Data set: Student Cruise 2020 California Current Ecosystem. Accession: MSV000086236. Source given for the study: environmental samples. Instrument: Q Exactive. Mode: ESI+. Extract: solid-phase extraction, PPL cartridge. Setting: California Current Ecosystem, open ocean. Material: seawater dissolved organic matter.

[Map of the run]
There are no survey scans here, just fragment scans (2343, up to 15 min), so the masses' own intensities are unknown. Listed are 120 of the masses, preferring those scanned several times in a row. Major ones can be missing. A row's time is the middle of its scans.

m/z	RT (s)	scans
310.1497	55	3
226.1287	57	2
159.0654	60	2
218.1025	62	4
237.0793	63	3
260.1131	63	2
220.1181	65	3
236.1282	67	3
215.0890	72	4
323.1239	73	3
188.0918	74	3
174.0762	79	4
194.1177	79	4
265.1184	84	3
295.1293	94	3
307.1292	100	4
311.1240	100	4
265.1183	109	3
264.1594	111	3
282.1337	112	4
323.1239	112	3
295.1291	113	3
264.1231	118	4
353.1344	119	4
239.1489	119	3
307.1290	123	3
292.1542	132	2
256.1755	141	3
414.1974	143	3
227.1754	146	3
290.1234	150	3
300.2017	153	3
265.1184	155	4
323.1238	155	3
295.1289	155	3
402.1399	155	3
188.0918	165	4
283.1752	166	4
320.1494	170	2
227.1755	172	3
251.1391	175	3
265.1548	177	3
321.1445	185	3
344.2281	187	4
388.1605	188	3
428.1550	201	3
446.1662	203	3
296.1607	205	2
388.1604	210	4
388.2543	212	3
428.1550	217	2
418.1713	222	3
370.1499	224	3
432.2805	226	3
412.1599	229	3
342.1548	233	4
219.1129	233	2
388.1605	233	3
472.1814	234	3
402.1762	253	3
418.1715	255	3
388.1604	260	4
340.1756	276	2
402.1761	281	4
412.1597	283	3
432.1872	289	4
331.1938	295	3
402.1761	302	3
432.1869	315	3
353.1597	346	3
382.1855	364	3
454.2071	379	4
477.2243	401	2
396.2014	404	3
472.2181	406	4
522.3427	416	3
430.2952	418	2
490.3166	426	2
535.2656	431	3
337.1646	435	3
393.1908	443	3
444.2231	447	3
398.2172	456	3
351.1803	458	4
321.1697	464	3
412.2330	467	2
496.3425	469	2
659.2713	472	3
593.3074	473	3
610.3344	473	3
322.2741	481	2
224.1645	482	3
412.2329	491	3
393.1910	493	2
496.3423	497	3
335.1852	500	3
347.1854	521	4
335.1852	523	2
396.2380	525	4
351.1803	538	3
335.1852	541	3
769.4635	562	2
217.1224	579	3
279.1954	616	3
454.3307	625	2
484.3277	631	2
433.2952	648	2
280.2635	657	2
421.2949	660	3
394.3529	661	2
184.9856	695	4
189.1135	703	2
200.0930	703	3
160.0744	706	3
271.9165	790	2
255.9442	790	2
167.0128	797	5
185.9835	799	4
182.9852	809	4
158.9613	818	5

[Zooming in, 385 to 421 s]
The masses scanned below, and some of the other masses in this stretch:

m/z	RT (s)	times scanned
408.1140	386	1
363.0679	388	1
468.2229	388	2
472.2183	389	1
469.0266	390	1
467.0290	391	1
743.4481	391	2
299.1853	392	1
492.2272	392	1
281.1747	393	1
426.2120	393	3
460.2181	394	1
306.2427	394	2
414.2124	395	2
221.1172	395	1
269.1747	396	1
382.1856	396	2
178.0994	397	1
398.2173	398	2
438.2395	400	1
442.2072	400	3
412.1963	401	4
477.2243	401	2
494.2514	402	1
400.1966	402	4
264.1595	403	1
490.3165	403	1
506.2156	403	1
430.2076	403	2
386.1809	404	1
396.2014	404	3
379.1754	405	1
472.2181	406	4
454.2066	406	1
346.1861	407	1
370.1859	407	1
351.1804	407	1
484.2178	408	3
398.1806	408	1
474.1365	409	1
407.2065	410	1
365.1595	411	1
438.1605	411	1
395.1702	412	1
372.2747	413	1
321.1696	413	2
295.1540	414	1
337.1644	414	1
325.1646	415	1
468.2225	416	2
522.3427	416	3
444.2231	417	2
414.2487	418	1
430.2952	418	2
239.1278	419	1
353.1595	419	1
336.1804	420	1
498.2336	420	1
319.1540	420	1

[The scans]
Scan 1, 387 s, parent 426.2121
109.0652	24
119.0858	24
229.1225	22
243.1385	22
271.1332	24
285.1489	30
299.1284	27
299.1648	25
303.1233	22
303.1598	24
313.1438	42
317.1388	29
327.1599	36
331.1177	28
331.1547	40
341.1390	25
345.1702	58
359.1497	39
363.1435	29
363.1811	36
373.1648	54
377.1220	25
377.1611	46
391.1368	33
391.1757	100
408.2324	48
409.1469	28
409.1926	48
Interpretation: Likely formula C21H28O8 ([M+NH4]+, ion C21H32NO8+). Estimated probability 0.94.
Annotated peaks: m/z 391.1757 C21H27O7+ (loss of H2O + NH3); m/z 377.1611 C20H25O7+; m/z 363.1811 C20H27O6+ (loss of CH5NO2); m/z 359.1497 C20H23O6+; m/z 345.1702 C20H25O5+; m/z 341.1390 C20H21O5+; m/z 331.1547 C19H23O5+; m/z 327.1599 C20H23O4+; m/z 317.1388 C18H21O5+; m/z 313.1438 C19H21O4+; m/z 303.1598 C18H23O4+; m/z 299.1648 C19H23O3+; m/z 299.1284 C18H19O4+; m/z 285.1489 C18H21O3+; m/z 243.1385 C16H19O2+; m/z 229.1225 C15H17O2+; m/z 119.0858 C9H11+; m/z 109.0652 C7H9O+

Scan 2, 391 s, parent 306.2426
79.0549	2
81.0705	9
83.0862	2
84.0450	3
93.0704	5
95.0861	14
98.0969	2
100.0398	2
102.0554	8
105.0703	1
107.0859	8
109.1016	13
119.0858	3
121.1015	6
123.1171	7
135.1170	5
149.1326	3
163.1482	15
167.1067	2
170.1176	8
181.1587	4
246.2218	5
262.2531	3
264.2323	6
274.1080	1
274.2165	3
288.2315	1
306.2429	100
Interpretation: Ion formula C19H32NO2+; adduct and structure open. Estimated probability 0.99.
Annotated peaks: m/z 306.2429 precursor; m/z 262.2531 C18H32N+ (loss of CO2); m/z 246.2218 C17H28N+ (loss of C2H4O2); m/z 181.1587 C12H21O+; m/z 170.1176 C9H16NO2+; m/z 167.1067 C10H15O2+; m/z 163.1482 C12H19+; m/z 149.1326 C11H17+; m/z 135.1170 C10H15+; m/z 123.1171 C9H15+; m/z 121.1015 C9H13+; m/z 119.0858 C9H11+; m/z 109.1016 C8H13+; m/z 107.0859 C8H11+; m/z 105.0703 C8H9+; m/z 102.0554 C4H8NO2+; m/z 100.0398 C4H6NO2+; m/z 98.0969 C6H12N+; m/z 95.0861 C7H11+; m/z 93.0704 C7H9+; m/z 84.0450 C4H6NO+; m/z 83.0862 C6H11+; m/z 81.0705 C6H9+; m/z 79.0549 C6H7+

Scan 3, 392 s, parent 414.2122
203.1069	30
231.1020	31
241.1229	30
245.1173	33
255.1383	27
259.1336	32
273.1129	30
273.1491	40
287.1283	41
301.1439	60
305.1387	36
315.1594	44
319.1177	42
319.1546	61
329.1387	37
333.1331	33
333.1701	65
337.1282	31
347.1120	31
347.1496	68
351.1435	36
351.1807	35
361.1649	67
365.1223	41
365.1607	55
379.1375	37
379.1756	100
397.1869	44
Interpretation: Likely formula C20H28O8 ([M+NH4]+, ion C20H32NO8+). Estimated probability 0.99.
Annotated peaks: m/z 397.1869 C20H29O8+ (loss of NH3); m/z 379.1756 C20H27O7+ (loss of H2O + NH3); m/z 365.1607 C19H25O7+; m/z 351.1807 C19H27O6+ (loss of CH5NO2); m/z 347.1496 C19H23O6+; m/z 333.1701 C19H25O5+; m/z 319.1546 C18H23O5+; m/z 315.1594 C19H23O4+; m/z 305.1387 C17H21O5+; m/z 301.1439 C18H21O4+; m/z 287.1283 C17H19O4+; m/z 273.1491 C17H21O3+; m/z 255.1383 C17H19O2+; m/z 203.1069 C13H15O2+

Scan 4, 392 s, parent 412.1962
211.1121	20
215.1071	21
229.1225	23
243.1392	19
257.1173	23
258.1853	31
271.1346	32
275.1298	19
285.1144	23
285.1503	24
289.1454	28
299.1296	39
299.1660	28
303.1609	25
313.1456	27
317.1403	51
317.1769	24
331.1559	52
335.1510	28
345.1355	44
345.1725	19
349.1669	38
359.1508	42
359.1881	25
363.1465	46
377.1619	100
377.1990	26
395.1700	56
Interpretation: Ion formula C20H30NO8+; adduct and structure open. Estimated probability 1.00.
Annotated peaks: m/z 377.1619 C20H25O7+ (loss of H2O + NH3); m/z 363.1465 C19H23O7+; m/z 359.1508 C20H23O6+ (loss of 2 H2O + NH3); m/z 349.1669 C19H25O6+ (loss of CH5NO2); m/z 345.1355 C19H21O6+; m/z 335.1510 C18H23O6+ (loss of C2H7NO2); m/z 331.1559 C19H23O5+; m/z 317.1769 C19H25O4+ (loss of CH5NO4); m/z 317.1403 C18H21O5+; m/z 313.1456 C19H21O4+; m/z 303.1609 C18H23O4+; m/z 299.1660 C19H23O3+; m/z 299.1296 C18H19O4+; m/z 289.1454 C17H21O4+; m/z 285.1503 C18H21O3+; m/z 275.1298 C16H19O4+; m/z 271.1346 C17H19O3+; m/z 258.1853 C17H24NO+; m/z 243.1392 C16H19O2+; m/z 229.1225 C15H17O2+; m/z 215.1071 C14H15O2+; m/z 211.1121 C15H15O+

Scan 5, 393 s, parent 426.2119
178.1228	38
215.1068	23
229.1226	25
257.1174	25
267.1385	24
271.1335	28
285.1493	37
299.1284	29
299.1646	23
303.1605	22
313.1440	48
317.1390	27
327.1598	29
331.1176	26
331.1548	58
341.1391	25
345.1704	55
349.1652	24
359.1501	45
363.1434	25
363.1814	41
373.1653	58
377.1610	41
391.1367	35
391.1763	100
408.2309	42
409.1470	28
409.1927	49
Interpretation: Ion formula C21H32NO8+; adduct and structure open. Estimated probability 1.00.
Annotated peaks: m/z 391.1763 C21H27O7+ (loss of H2O + NH3); m/z 377.1610 C20H25O7+; m/z 373.1653 C21H25O6+ (loss of 2 H2O + NH3); m/z 363.1814 C20H27O6+ (loss of CH5NO2); m/z 359.1501 C20H23O6+; m/z 349.1652 C19H25O6+ (loss of C2H7NO2); m/z 345.1704 C20H25O5+; m/z 341.1391 C20H21O5+; m/z 331.1548 C19H23O5+; m/z 327.1598 C20H23O4+; m/z 317.1390 C18H21O5+; m/z 313.1440 C19H21O4+; m/z 303.1605 C18H23O4+; m/z 299.1646 C19H23O3+; m/z 299.1284 C18H19O4+; m/z 285.1493 C18H21O3+; m/z 267.1385 C18H19O2+; m/z 229.1226 C15H17O2+; m/z 215.1068 C14H15O2+; m/z 178.1228 C11H16NO+

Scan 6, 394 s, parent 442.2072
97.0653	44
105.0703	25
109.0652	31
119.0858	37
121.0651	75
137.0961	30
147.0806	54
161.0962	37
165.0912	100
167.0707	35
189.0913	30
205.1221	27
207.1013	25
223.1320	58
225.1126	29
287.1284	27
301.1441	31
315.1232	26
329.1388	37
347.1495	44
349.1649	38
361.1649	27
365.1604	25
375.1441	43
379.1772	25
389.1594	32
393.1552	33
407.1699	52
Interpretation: Likely formula C21H28O9 ([M+NH4]+, ion C21H32NO9+). Estimated probability 0.98.
Annotated peaks: m/z 393.1552 C20H25O8+; m/z 379.1772 C20H27O7+ (loss of CH5NO2); m/z 365.1604 C19H25O7+ (loss of C2H7NO2); m/z 347.1495 C19H23O6+; m/z 329.1388 C19H21O5+; m/z 315.1232 C18H19O5+; m/z 301.1441 C18H21O4+; m/z 225.1126 C12H17O4+; m/z 189.0913 C12H13O2+; m/z 167.0707 C9H11O3+; m/z 165.0912 C10H13O2+; m/z 161.0962 C11H13O+; m/z 147.0806 C10H11O+; m/z 137.0961 C9H13O+; m/z 121.0651 C8H9O+; m/z 119.0858 C9H11+; m/z 109.0652 C7H9O+; m/z 105.0703 C8H9+; m/z 97.0653 C6H9O+
Candidates for C21H28O9 [M+NH4]+, with the chance of each: 0.05 COC(C)=C1CC2(OC1=O)C1OC1C1(O)C3C(=O)OC(C(OC)C21C)C3(O)C(C)C (in silico); 0.05 COC(=O)C12CC3(OC1(C)O2)C1OC1C1(O)C2C(=O)OC(C2C(C)C)C(OC)C31C (in silico); 0.04 COC(C)=C1CC2(OC1=O)C1OC1C1(O)C3C(=O)OC(C3C(C)(C)O)C(OC)C21C; 0.86 none of these

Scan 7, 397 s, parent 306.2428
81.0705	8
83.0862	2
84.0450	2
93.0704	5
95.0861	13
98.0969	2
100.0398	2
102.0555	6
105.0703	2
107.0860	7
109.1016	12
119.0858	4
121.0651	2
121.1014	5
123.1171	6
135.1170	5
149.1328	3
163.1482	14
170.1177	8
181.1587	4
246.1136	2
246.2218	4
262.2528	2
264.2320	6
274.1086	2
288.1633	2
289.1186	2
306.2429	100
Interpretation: Ion formula C19H32NO2+; adduct and structure open. Estimated probability 0.99.
Annotated peaks: m/z 306.2429 precursor; m/z 246.2218 C17H28N+ (loss of C2H4O2); m/z 181.1587 C12H21O+; m/z 170.1177 C9H16NO2+; m/z 163.1482 C12H19+; m/z 149.1328 C11H17+; m/z 135.1170 C10H15+; m/z 123.1171 C9H15+; m/z 121.1014 C9H13+; m/z 121.0651 C8H9O+; m/z 119.0858 C9H11+; m/z 109.1016 C8H13+; m/z 107.0860 C8H11+; m/z 105.0703 C8H9+; m/z 102.0555 C4H8NO2+; m/z 100.0398 C4H6NO2+; m/z 98.0969 C6H12N+; m/z 95.0861 C7H11+; m/z 93.0704 C7H9+; m/z 84.0450 C4H6NO+; m/z 83.0862 C6H11+; m/z 81.0705 C6H9+

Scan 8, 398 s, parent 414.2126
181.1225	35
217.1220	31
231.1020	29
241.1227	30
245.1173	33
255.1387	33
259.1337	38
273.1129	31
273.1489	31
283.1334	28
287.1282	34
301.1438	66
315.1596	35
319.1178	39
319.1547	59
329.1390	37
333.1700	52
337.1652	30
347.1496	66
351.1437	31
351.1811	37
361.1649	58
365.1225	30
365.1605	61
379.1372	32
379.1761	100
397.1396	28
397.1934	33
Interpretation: Likely formula C20H28O8 ([M+NH4]+, ion C20H32NO8+). Estimated probability 0.97.
Annotated peaks: m/z 379.1761 C20H27O7+ (loss of H2O + NH3); m/z 365.1605 C19H25O7+; m/z 351.1811 C19H27O6+ (loss of CH5NO2); m/z 347.1496 C19H23O6+; m/z 337.1652 C18H25O6+ (loss of C2H7NO2); m/z 329.1390 C19H21O5+; m/z 319.1547 C18H23O5+; m/z 315.1596 C19H23O4+; m/z 301.1438 C18H21O4+; m/z 287.1282 C17H19O4+; m/z 283.1334 C18H19O3+; m/z 273.1489 C17H21O3+; m/z 255.1387 C17H19O2+; m/z 181.1225 C11H17O2+

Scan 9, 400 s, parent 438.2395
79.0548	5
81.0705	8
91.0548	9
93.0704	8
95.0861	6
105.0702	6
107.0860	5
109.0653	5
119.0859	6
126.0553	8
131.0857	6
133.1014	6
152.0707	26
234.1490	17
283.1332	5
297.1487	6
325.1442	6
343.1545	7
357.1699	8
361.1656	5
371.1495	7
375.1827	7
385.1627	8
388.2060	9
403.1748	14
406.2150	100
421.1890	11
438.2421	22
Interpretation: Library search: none. No confident formula. Neutral losses: CH4O to 406.2150. Fragments with one fitting formula: 131.0857 C10H11+, 126.0553 C6H8NO2+, 119.0859 C9H11+, 109.0653 C7H9O+, 107.0860 C8H11+, 105.0702 C8H9+, 95.0861 C7H11+, 93.0704 C7H9+, 91.0548 C7H7+, 81.0705 C6H9+, 79.0548 C6H7+.

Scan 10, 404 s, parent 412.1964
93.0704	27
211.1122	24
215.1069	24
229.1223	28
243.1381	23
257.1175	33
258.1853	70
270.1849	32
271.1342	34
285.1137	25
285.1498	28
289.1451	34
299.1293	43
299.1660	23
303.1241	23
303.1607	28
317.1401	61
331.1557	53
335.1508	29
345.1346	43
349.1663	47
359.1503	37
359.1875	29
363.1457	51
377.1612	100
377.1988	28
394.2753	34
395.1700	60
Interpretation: Ion formula C20H30NO8+; adduct and structure open. Estimated probability 1.00.
Annotated peaks: m/z 377.1612 C20H25O7+ (loss of H2O + NH3); m/z 363.1457 C19H23O7+; m/z 359.1503 C20H23O6+ (loss of 2 H2O + NH3); m/z 349.1663 C19H25O6+ (loss of CH5NO2); m/z 345.1346 C19H21O6+; m/z 335.1508 C18H23O6+ (loss of C2H7NO2); m/z 331.1557 C19H23O5+; m/z 317.1401 C18H21O5+; m/z 303.1607 C18H23O4+; m/z 303.1241 C17H19O5+; m/z 299.1660 C19H23O3+; m/z 299.1293 C18H19O4+; m/z 289.1451 C17H21O4+; m/z 285.1498 C18H21O3+; m/z 285.1137 C17H17O4+; m/z 271.1342 C17H19O3+; m/z 258.1853 C17H24NO+; m/z 243.1381 C16H19O2+; m/z 215.1069 C14H15O2+; m/z 211.1122 C15H15O+; m/z 93.0704 C7H9+

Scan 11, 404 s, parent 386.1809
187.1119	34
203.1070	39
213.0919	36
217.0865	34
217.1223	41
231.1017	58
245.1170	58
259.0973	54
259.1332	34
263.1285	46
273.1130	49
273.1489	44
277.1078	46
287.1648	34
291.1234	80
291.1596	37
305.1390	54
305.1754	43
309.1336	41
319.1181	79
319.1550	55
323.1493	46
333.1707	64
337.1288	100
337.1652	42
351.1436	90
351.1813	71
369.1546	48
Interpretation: Likely formula C18H24O8 ([M+NH4]+, ion C18H28NO8+). Estimated probability 0.98.
Annotated peaks: m/z 337.1288 C17H21O7+; m/z 319.1181 C17H19O6+; m/z 309.1336 C16H21O6+ (loss of C2H7NO2); m/z 305.1390 C17H21O5+; m/z 291.1596 C17H23O4+ (loss of CH5NO4); m/z 291.1234 C16H19O5+; m/z 277.1078 C15H17O5+; m/z 273.1489 C17H21O3+; m/z 273.1130 C16H17O4+; m/z 263.1285 C15H19O4+; m/z 259.1332 C16H19O3+; m/z 259.0973 C15H15O4+; m/z 217.1223 C14H17O2+; m/z 203.1070 C13H15O2+; m/z 187.1119 C13H15O+

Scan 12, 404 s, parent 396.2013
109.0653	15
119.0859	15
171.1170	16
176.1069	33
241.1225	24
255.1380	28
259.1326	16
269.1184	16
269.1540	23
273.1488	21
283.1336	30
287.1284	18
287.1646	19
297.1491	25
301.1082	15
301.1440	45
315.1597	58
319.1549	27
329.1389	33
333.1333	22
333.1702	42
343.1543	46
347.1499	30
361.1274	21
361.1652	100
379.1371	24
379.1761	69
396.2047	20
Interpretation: Ion formula C20H30NO7+; adduct and structure open. Estimated probability 1.00.
Annotated peaks: m/z 396.2047 precursor; m/z 379.1761 C20H27O7+ (loss of NH3); m/z 361.1652 C20H25O6+ (loss of H2O + NH3); m/z 347.1499 C19H23O6+; m/z 333.1702 C19H25O5+ (loss of CH5NO2); m/z 329.1389 C19H21O5+; m/z 319.1549 C18H23O5+ (loss of C2H7NO2); m/z 315.1597 C19H23O4+; m/z 301.1440 C18H21O4+; m/z 301.1082 C17H17O5+; m/z 297.1491 C19H21O3+; m/z 287.1646 C18H23O3+; m/z 287.1284 C17H19O4+; m/z 283.1336 C18H19O3+; m/z 273.1488 C17H21O3+; m/z 269.1540 C18H21O2+; m/z 269.1184 C17H17O3+; m/z 176.1069 C11H14NO+; m/z 171.1170 C13H15+; m/z 119.0859 C9H11+; m/z 109.0653 C7H9O+

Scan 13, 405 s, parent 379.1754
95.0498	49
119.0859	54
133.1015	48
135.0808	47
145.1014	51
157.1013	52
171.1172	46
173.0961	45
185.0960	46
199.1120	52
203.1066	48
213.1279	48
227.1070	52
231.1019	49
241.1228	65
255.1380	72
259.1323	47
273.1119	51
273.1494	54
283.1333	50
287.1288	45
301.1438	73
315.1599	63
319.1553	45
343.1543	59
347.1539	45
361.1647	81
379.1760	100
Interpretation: Likely formula C20H26O7 ([M+H]+, ion C20H27O7+). Estimated probability 0.88.
Annotated peaks: m/z 379.1760 precursor; m/z 319.1553 C18H23O5+ (loss of C2H4O2); m/z 315.1599 C19H23O4+ (loss of CH2O2 + H2O); m/z 301.1438 C18H21O4+ (loss of C2H6O3); m/z 287.1288 C17H19O4+ (loss of C3H8O3); m/z 283.1333 C18H19O3+; m/z 273.1494 C17H21O3+; m/z 241.1228 C16H17O2+; m/z 231.1019 C14H15O3+; m/z 227.1070 C15H15O2+; m/z 213.1279 C15H17O+; m/z 203.1066 C13H15O2+; m/z 199.1120 C14H15O+; m/z 185.0960 C13H13O+; m/z 173.0961 C12H13O+; m/z 171.1172 C13H15+; m/z 157.1013 C12H13+; m/z 135.0808 C9H11O+; m/z 119.0859 C9H11+; m/z 95.0498 C6H7O+

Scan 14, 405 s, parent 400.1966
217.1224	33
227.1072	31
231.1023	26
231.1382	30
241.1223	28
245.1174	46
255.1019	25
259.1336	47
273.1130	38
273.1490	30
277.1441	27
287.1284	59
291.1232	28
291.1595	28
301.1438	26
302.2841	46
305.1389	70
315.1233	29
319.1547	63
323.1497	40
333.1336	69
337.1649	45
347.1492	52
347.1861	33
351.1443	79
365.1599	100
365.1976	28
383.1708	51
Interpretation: Likely formula C19H26O8 ([M+NH4]+, ion C19H30NO8+). Estimated probability 0.97.
Annotated peaks: m/z 383.1708 C19H27O8+ (loss of NH3); m/z 365.1599 C19H25O7+ (loss of H2O + NH3); m/z 351.1443 C18H23O7+; m/z 323.1497 C17H23O6+ (loss of C2H7NO2); m/z 319.1547 C18H23O5+; m/z 315.1233 C18H19O5+; m/z 305.1389 C17H21O5+; m/z 301.1438 C18H21O4+; m/z 291.1595 C17H23O4+; m/z 291.1232 C16H19O5+; m/z 287.1284 C17H19O4+; m/z 277.1441 C16H21O4+; m/z 273.1490 C17H21O3+; m/z 273.1130 C16H17O4+; m/z 259.1336 C16H19O3+; m/z 255.1019 C16H15O3+; m/z 231.1382 C15H19O2+; m/z 217.1224 C14H17O2+

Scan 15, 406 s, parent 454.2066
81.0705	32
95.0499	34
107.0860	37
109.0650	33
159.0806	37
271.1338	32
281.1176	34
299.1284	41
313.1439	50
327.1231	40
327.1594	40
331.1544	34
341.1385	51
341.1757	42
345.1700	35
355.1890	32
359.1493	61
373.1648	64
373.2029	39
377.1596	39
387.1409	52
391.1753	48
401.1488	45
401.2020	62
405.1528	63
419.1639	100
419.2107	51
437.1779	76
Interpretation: Ion formula C22H32NO9+; adduct and structure open. A better scan would help confirm this.

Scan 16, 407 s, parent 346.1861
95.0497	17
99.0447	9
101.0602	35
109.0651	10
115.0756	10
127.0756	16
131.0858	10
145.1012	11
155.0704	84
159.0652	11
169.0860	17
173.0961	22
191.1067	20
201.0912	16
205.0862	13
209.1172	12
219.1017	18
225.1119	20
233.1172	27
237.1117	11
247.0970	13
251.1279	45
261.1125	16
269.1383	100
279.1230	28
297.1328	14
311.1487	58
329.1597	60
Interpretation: Likely formula C16H24O7 ([M+NH4]+, ion C16H28NO7+). Estimated probability 1.00.
Annotated peaks: m/z 279.1230 C15H19O5+; m/z 261.1125 C15H17O4+; m/z 251.1279 C14H19O4+; m/z 247.0970 C14H15O4+; m/z 233.1172 C14H17O3+; m/z 219.1017 C13H15O3+; m/z 209.1172 C12H17O3+; m/z 201.0912 C13H13O2+; m/z 173.0961 C12H13O+; m/z 169.0860 C9H13O3+; m/z 159.0652 C7H11O4+; m/z 155.0704 C8H11O3+; m/z 131.0858 C10H11+; m/z 127.0756 C7H11O2+; m/z 115.0756 C6H11O2+; m/z 109.0651 C7H9O+; m/z 101.0602 C5H9O2+; m/z 99.0447 C5H7O2+; m/z 95.0497 C6H7O+

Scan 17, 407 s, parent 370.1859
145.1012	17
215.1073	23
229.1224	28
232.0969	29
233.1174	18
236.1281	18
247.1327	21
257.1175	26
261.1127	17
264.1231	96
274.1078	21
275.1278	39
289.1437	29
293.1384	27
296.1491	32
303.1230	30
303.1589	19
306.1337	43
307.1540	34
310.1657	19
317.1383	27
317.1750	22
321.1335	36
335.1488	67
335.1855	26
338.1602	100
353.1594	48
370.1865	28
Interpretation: Ion formula C18H28NO7+; adduct and structure open.

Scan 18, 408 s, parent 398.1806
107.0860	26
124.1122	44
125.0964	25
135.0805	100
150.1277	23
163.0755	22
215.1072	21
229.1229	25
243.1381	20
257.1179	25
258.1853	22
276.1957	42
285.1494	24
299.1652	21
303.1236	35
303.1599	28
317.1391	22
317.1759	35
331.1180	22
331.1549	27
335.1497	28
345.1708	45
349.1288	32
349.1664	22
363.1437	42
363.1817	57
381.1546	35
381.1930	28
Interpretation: Ion formula C19H28NO8+; adduct and structure open. Estimated probability 0.99.
Annotated peaks: m/z 349.1288 C18H21O7+; m/z 335.1497 C18H23O6+ (loss of CH5NO2); m/z 317.1391 C18H21O5+; m/z 303.1599 C18H23O4+ (loss of CH5NO4); m/z 303.1236 C17H19O5+; m/z 285.1494 C18H21O3+; m/z 257.1179 C16H17O3+; m/z 243.1381 C16H19O2+; m/z 229.1229 C15H17O2+; m/z 215.1072 C14H15O2+; m/z 163.0755 C10H11O2+; m/z 150.1277 C10H16N+; m/z 135.0805 C9H11O+; m/z 125.0964 C8H13O+; m/z 107.0860 C8H11+

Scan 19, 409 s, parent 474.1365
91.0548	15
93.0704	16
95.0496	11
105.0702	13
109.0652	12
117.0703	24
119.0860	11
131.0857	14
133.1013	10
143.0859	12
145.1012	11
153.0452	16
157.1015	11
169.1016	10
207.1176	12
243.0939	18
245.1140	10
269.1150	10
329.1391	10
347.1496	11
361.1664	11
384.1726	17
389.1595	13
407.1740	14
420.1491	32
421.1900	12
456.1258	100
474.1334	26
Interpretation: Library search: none. No confident formula. Fragments with one fitting formula: 169.1016 C13H13+, 157.1015 C12H13+, 143.0859 C11H11+, 131.0857 C10H11+, 119.0860 C9H11+, 117.0703 C9H9+, 109.0652 C7H9O+, 105.0702 C8H9+, 95.0496 C6H7O+, 93.0704 C7H9+, 91.0548 C7H7+. Commonly read as 91.0548 (benzyl or tropylium), though other structures fit.

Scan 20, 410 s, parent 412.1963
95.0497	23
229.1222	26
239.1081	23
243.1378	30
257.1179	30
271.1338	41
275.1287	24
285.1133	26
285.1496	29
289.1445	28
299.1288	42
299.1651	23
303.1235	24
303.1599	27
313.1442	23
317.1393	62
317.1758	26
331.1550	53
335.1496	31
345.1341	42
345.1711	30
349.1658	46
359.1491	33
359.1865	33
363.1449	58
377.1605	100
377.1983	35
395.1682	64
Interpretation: Likely formula C20H26O8 ([M+NH4]+, ion C20H30NO8+). Estimated probability 0.97.
Annotated peaks: m/z 377.1605 C20H25O7+ (loss of H2O + NH3); m/z 363.1449 C19H23O7+; m/z 349.1658 C19H25O6+ (loss of CH5NO2); m/z 345.1341 C19H21O6+; m/z 335.1496 C18H23O6+ (loss of C2H7NO2); m/z 331.1550 C19H23O5+; m/z 317.1758 C19H25O4+ (loss of CH5NO4); m/z 317.1393 C18H21O5+; m/z 313.1442 C19H21O4+; m/z 303.1599 C18H23O4+; m/z 303.1235 C17H19O5+; m/z 299.1651 C19H23O3+; m/z 299.1288 C18H19O4+; m/z 289.1445 C17H21O4+; m/z 285.1496 C18H21O3+; m/z 285.1133 C17H17O4+; m/z 275.1287 C16H19O4+; m/z 271.1338 C17H19O3+; m/z 95.0497 C6H7O+

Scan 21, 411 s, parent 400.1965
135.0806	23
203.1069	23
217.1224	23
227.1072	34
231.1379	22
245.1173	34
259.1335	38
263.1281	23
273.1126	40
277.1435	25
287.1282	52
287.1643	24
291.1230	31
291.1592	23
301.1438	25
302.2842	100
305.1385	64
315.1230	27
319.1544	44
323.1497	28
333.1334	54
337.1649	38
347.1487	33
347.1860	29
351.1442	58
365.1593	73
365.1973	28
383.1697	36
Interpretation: Ion formula C19H30NO8+; adduct and structure open.

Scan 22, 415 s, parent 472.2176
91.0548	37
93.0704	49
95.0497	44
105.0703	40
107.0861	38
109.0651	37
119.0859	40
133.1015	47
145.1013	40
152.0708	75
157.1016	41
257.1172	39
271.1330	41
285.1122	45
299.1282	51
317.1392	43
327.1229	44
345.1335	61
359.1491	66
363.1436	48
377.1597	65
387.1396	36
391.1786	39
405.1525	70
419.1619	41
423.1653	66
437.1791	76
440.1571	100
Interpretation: Ion formula C22H34NO10+; adduct and structure open.

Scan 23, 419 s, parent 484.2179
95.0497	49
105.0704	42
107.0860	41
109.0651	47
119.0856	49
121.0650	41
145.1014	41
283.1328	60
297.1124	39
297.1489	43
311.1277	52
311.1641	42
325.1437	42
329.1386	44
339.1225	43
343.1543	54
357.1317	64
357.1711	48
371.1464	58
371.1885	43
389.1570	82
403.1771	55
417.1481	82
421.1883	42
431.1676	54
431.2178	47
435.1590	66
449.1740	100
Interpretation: Ion formula C23H34NO10+; adduct and structure open.

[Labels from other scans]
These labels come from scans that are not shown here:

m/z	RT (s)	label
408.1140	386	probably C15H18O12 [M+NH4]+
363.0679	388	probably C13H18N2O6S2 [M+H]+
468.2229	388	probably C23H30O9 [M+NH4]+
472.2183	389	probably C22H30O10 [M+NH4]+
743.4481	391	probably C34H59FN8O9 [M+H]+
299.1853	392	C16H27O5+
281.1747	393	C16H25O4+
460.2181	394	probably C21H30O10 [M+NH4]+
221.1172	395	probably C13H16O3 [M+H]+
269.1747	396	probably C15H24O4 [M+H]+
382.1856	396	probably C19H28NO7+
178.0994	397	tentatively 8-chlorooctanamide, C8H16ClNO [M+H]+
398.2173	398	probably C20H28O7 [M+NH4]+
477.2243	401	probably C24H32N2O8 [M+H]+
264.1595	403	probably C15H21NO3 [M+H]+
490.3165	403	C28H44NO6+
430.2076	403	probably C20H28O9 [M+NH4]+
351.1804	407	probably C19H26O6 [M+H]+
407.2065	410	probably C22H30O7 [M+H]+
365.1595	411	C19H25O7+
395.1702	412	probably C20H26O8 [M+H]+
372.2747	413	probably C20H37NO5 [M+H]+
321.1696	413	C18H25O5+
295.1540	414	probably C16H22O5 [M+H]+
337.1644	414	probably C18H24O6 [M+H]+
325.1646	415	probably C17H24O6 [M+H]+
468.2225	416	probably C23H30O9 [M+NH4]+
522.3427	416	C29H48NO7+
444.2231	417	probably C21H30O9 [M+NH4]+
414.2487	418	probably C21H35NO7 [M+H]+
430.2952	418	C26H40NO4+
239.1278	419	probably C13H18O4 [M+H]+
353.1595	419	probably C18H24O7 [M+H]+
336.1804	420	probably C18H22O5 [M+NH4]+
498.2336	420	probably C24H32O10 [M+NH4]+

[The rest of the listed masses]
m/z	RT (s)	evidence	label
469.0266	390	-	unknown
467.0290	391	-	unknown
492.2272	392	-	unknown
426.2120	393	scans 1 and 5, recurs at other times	probably C21H28O8 [M+NH4]+ (perhaps background, or a peak's tail)
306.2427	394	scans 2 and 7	C19H32NO2+
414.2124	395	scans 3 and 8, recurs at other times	probably C20H28O8 [M+NH4]+ (perhaps background, or a peak's tail)
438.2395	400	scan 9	unknown
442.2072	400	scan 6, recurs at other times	probably C21H28O9 [M+NH4]+ (perhaps background, or a peak's tail)
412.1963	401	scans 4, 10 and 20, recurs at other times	probably C20H26O8 [M+NH4]+ (perhaps background, or a peak's tail)
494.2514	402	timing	probably [M+NH4]+ of the molecule that gives 477.2243 (C24H32N2O8)
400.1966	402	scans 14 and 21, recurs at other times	probably C19H26O8 [M+NH4]+ (perhaps background, or a peak's tail)
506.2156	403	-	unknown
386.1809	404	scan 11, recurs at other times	probably C18H24O8 [M+NH4]+ (perhaps background, or a peak's tail)
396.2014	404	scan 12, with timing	probably [M+NH4]+ of the molecule that gives 379.1754 (C20H26O7)
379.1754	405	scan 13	probably C20H26O7 [M+H]+
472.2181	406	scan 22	probably C22H34NO10+
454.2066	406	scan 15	probably C22H32NO9+
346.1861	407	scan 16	probably C16H24O7 [M+NH4]+
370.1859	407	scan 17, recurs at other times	probably C18H28NO7+ (perhaps background, or a peak's tail)
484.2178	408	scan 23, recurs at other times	probably C23H34NO10+ (perhaps background, or a peak's tail)
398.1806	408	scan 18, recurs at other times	C19H28NO8+ (perhaps background, or a peak's tail)
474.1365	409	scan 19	unknown
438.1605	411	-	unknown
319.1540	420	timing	probably [M+H]+ of the molecule that gives 336.1804 (C18H22O5)

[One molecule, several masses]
- At 401 s, 2 masses probably come from one molecule, C24H32N2O8: 477.2243 [M+H]+ and 494.2514 [M+NH4]+.
- At 405 s, 2 masses probably come from one molecule, C20H26O7: 379.1754 [M+H]+ and 396.2014 [M+NH4]+.
- At 420 s, 2 masses probably come from one molecule, C18H22O5: 336.1804 [M+NH4]+ and 319.1540 [M+H]+.